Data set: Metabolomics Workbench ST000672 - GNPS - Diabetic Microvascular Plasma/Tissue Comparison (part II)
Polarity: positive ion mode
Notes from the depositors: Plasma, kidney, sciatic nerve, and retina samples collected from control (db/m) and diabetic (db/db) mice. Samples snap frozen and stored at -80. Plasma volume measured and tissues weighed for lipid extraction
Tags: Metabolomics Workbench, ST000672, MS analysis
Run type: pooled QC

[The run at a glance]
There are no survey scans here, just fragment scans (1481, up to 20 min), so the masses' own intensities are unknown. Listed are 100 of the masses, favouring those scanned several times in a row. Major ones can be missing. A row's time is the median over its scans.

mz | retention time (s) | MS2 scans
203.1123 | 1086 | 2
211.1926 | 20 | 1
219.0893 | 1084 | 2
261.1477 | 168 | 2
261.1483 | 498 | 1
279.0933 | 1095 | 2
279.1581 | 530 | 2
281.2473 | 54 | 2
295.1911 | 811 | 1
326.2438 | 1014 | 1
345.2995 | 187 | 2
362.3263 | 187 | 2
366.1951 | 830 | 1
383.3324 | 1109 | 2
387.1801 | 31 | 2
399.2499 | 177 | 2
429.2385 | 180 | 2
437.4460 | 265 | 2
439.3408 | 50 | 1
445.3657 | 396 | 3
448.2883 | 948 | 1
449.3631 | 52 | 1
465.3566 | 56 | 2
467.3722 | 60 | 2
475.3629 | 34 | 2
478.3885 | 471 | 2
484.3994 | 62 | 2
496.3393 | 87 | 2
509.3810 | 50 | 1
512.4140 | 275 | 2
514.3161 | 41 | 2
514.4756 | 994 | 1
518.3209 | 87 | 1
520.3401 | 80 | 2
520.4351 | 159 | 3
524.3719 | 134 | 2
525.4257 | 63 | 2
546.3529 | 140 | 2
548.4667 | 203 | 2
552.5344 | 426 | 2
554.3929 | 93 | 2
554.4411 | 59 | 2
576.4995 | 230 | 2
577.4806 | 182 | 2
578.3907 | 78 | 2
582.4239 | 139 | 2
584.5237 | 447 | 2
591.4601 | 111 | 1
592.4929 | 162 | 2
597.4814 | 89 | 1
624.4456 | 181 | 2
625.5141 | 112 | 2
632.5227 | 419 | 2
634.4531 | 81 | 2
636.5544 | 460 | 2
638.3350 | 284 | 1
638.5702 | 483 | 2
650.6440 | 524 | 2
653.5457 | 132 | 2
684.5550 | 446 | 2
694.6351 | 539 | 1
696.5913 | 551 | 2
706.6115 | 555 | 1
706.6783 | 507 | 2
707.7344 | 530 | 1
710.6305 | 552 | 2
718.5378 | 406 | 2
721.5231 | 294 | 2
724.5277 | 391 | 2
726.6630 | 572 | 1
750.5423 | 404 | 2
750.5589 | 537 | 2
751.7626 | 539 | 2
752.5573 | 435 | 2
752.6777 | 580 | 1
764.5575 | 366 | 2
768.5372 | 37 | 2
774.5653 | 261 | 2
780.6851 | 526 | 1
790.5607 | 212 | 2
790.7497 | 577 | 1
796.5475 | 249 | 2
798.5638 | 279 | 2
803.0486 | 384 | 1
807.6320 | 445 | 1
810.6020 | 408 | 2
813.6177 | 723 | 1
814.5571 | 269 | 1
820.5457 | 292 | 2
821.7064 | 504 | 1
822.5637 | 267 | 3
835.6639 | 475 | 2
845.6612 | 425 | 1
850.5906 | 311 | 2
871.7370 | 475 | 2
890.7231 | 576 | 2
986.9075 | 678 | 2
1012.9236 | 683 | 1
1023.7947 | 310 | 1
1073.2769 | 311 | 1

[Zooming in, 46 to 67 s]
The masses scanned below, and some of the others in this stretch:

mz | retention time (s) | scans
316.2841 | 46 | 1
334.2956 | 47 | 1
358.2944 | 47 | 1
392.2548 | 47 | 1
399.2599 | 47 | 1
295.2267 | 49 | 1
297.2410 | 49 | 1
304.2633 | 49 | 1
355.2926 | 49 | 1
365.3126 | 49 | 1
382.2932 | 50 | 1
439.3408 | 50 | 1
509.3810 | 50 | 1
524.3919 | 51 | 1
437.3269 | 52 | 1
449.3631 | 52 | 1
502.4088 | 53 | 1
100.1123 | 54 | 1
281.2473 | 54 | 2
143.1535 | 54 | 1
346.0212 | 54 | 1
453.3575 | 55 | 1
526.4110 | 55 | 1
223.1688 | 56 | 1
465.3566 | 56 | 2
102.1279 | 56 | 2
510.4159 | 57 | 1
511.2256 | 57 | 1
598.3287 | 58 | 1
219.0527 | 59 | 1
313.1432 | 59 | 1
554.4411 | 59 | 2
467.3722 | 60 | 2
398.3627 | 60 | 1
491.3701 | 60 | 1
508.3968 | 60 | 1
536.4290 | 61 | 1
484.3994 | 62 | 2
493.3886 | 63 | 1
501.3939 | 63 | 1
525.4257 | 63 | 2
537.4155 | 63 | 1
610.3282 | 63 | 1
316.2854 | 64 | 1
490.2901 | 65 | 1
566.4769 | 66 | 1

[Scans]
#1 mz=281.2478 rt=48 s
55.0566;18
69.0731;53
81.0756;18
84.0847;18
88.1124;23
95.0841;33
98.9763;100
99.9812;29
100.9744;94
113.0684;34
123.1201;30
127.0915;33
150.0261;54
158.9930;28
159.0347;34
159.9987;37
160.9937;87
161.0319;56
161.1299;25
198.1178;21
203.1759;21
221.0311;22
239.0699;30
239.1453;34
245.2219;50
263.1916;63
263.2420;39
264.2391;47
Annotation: Best ion formula, uncertain: C18H33O2+. This scan alone may not settle the call.

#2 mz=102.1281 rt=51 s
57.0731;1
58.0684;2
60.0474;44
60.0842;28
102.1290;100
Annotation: Best ion formula, uncertain: C6H16N+.

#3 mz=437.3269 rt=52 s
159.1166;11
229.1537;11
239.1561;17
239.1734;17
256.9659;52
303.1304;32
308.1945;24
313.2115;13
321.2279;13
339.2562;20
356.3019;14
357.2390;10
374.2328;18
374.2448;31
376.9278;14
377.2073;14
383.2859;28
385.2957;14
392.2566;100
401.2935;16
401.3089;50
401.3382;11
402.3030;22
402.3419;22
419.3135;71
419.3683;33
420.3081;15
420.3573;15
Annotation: Precursor loses 2 H2O to 401.3089. Small ions: 159.1166 C12H15+. No formula scored well. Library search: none.

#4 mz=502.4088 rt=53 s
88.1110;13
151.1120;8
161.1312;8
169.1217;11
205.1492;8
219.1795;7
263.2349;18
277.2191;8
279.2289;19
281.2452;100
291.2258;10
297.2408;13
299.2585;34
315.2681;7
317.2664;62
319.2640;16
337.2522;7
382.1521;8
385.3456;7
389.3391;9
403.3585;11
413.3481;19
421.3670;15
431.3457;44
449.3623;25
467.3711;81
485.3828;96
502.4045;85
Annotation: Precursor loses NH3 to 485.3828, H2O + NH3 to 467.3711. No formula scored well. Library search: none.

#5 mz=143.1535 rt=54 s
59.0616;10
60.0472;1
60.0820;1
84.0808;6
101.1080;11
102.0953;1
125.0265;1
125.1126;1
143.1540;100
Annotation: Likely formula C8H18N2 ([M+H]+, ion C8H19N2+). Likely class: Organonitrogen compounds.
Chance of each structure for C8H18N2 [M+H]+:
- N,N'-di(propan-2-yl)ethene-1,2-diamine, CC(C)NC=CNC(C)C, p=6%
- N,N'-di(propan-2-yl)ethanimidamide, CC(=NC(C)C)NC(C)C, p=6%
- none of these, p=88%
Fragment ions:
- 143.1540: C8H19N2+ (precursor)
- 101.1080: C5H13N2+ (C3H6 lost)
- 84.0808: C5H10N+ (C3H9N lost)

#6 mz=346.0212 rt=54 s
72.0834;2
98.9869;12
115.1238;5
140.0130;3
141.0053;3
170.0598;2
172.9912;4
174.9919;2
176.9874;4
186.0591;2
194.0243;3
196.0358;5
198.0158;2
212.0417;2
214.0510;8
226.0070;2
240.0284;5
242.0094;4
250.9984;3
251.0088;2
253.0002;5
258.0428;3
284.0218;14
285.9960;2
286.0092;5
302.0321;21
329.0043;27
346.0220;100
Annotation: Precursor loses CO2 to 302.0321. Small ions: 115.1238 C6H15N2+. No formula scored well. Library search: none.

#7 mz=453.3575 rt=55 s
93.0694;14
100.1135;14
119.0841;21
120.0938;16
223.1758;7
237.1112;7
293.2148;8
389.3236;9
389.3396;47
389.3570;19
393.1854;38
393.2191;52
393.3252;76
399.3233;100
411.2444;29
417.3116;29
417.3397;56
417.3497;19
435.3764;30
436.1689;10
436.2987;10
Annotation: Best ion formula, uncertain: C27H49O5+.

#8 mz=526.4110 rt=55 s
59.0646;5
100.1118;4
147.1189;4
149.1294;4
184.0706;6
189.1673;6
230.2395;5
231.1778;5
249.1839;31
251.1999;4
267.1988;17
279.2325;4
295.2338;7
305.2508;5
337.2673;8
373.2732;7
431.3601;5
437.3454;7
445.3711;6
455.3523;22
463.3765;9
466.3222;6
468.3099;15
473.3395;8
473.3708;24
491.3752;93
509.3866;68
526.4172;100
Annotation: Precursor loses NH3 to 509.3866, H2O + NH3 to 491.3752. Ranked ion formulas (unconfirmed): C30H56NO6+ 0.57. If right, neutral C30H52O6, [M+NH4]+. Assuming C30H56NO6+: assigned ions: 509.3866 C30H53O6+, 491.3752 C30H51O5+, 463.3765 C29H51O4+, 455.3523 C30H47O3+, 445.3711 C29H49O3+, 279.2325 C18H31O2+, 249.1839 C16H25O2+. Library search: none.

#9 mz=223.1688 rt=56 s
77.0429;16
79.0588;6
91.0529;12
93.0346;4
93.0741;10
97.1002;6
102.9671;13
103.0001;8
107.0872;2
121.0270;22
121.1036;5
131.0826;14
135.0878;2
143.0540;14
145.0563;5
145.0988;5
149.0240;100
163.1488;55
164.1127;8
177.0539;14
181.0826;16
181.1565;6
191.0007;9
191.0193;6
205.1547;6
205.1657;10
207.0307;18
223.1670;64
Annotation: Precursor loses C2H4O2 to 163.1488. Small ions: 163.1488 C12H19+. No formula scored well. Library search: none.

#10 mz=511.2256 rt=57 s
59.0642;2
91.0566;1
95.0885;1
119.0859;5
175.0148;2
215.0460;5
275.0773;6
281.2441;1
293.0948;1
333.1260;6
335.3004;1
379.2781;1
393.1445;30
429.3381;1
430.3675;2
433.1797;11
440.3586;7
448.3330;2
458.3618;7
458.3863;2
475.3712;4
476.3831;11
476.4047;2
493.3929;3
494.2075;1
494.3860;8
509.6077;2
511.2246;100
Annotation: Precursor loses C6H6 to 433.1797. Small ions: 119.0859 C9H11+. No formula scored well. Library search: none.

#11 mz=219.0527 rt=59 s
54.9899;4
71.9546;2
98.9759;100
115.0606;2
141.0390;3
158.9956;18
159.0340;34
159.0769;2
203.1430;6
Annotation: Reads as metal adduct ion.

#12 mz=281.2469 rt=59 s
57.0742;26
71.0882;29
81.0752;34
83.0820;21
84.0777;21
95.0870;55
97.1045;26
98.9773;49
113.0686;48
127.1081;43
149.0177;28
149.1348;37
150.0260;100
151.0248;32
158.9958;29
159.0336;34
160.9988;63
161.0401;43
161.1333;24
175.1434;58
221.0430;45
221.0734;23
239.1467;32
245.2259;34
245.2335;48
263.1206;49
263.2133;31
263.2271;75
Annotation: Precursor loses 2 H2O to 245.2259. No formula scored well. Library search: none.

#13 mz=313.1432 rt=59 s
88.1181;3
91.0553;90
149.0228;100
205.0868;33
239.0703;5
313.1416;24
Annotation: [M+H]+ of C19H20O4; probably Benzyl butyl phthalate, CCCCOC(=O)c1ccccc1C(=O)OCc1ccccc1 or a near isomer. Likely class: Benzene and substituted derivatives.
Chance of each structure for C19H20O4 [M+H]+:
- Benzyl butyl phthalate, CCCCOC(=O)c1ccccc1C(=O)OCc1ccccc1, p=45%
- none of these, p=55%
Fragment ions:
- 313.1416: C19H21O4+ (precursor)
- 239.0703: C15H11O3+ (C4H10O lost)
- 205.0868: C12H13O3+
- 149.0228: C8H5O3+
- 91.0553: C7H7+

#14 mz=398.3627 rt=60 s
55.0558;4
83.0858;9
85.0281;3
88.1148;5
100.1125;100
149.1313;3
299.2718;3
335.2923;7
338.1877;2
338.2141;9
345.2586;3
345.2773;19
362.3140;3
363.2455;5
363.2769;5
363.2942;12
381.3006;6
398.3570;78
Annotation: The ion is C24H48NO3+. This scan alone may not settle the call.
Fragment ions:
- 100.1125: C6H14N+
- 83.0858: C6H11+

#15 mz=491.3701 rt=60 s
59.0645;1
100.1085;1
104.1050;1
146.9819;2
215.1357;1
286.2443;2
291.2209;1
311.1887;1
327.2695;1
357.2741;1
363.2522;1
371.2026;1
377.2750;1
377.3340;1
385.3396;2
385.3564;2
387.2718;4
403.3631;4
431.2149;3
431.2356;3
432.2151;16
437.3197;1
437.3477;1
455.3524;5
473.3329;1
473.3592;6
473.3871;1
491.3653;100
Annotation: Precursor loses H2O to 473.3592, 2 H2O to 455.3524. No formula scored well. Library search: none.

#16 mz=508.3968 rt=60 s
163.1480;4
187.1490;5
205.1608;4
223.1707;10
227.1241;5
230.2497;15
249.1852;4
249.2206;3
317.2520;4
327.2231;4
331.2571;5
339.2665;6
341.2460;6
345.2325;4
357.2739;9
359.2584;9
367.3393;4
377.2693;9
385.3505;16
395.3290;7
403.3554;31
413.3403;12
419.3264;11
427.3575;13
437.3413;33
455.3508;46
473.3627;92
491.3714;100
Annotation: Likely formula C30H50O5 ([M+NH4]+, ion C30H54NO5+).
Fragment ions:
- 491.3714: C30H51O5+ (NH3 lost)
- 473.3627: C30H49O4+ (H2O + NH3 lost)
- 455.3508: C30H47O3+ (2 H2O + NH3 lost)
- 437.3413: C30H45O2+
- 427.3575: C29H47O2+
- 413.3403: C28H45O2+
- 403.3554: C27H47O2+
- 395.3290: C28H43O+
- 377.2693: C23H37O4+
- 230.2497: C14H32NO+
- 223.1707: C14H23O2+
- 187.1490: C14H19+
- 163.1480: C12H19+

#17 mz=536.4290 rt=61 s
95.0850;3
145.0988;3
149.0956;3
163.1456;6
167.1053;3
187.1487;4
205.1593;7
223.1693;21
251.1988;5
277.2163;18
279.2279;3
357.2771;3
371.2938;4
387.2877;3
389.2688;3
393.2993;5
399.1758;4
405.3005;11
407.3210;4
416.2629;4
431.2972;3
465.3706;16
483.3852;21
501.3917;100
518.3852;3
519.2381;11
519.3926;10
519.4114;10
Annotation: Likely formula C32H54O5 ([M+NH4]+, ion C32H58NO5+).
Fragment ions:
- 501.3917: C32H53O4+ (H2O + NH3 lost)
- 483.3852: C32H51O3+ (2 H2O + NH3 lost)
- 465.3706: C32H49O2+
- 405.3005: C25H41O4+
- 393.2993: C24H41O4+
- 277.2163: C18H29O2+
- 223.1693: C14H23O2+
- 205.1593: C14H21O+
- 187.1487: C14H19+

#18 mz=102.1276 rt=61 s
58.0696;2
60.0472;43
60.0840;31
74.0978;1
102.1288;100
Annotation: Best ion formula, uncertain: C6H16N+.

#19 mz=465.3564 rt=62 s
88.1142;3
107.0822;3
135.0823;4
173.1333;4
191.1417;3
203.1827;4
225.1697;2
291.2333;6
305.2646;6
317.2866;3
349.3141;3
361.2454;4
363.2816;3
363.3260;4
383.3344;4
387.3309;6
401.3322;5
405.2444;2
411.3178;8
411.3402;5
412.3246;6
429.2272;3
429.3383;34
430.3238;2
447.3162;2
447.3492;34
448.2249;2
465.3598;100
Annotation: The ion is C28H49O5+.
Fragment ions:
- 465.3598: C28H49O5+ (precursor)
- 447.3492: C28H47O4+ (H2O lost)
- 429.3383: C28H45O3+ (2 H2O lost)
- 363.3260: C24H43O2+
- 291.2333: C19H31O2+
- 173.1333: C13H17+

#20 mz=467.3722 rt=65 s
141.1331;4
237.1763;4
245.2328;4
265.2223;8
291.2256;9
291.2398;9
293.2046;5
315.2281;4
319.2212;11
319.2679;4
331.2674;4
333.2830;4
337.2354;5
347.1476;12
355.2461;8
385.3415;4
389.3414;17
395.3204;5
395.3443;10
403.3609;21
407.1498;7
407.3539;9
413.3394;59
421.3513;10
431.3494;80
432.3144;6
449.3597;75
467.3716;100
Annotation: Best ion formula, uncertain: C28H51O5+. This spectrum alone may not be enough to confirm it.

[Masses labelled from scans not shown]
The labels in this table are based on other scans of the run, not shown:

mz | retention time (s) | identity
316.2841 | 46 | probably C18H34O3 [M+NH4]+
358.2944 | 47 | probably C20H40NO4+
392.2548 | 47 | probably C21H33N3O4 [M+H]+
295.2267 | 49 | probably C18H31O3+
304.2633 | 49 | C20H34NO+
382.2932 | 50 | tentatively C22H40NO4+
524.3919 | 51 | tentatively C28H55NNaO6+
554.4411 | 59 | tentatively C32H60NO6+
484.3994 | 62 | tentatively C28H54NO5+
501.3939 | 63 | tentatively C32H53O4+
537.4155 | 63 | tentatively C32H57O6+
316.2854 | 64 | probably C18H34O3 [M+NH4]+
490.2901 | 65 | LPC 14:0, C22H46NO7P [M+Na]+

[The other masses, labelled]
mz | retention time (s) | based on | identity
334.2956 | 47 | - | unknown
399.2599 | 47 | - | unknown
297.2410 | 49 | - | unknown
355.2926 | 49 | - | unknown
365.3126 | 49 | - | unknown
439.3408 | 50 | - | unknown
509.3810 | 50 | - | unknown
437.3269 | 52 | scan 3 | unknown
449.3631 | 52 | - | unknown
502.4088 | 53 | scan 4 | unknown
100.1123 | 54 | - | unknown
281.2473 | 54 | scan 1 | tentatively C18H33O2+
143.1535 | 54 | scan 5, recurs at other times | probably C8H18N2 [M+H]+ (perhaps background, or a peak's tail)
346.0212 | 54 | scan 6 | unknown
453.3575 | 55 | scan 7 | tentatively C27H49O5+
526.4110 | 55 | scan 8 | unknown
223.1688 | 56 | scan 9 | unknown
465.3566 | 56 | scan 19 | C28H49O5+
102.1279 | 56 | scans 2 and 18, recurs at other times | tentatively C6H16N+ (perhaps background, or a peak's tail)
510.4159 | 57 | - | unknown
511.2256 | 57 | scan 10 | unknown
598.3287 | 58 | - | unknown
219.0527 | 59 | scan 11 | probably a metal adduct ion
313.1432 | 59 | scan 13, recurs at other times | likely Benzyl butyl phthalate or an isomer, C19H20O4 [M+H]+, usually a lab contaminant (perhaps background, or a peak's tail)
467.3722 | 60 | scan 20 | tentatively C28H51O5+
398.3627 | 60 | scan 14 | probably C24H48NO3+
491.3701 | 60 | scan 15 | unknown
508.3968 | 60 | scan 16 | probably C30H50O5 [M+NH4]+
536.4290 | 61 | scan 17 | probably C32H54O5 [M+NH4]+
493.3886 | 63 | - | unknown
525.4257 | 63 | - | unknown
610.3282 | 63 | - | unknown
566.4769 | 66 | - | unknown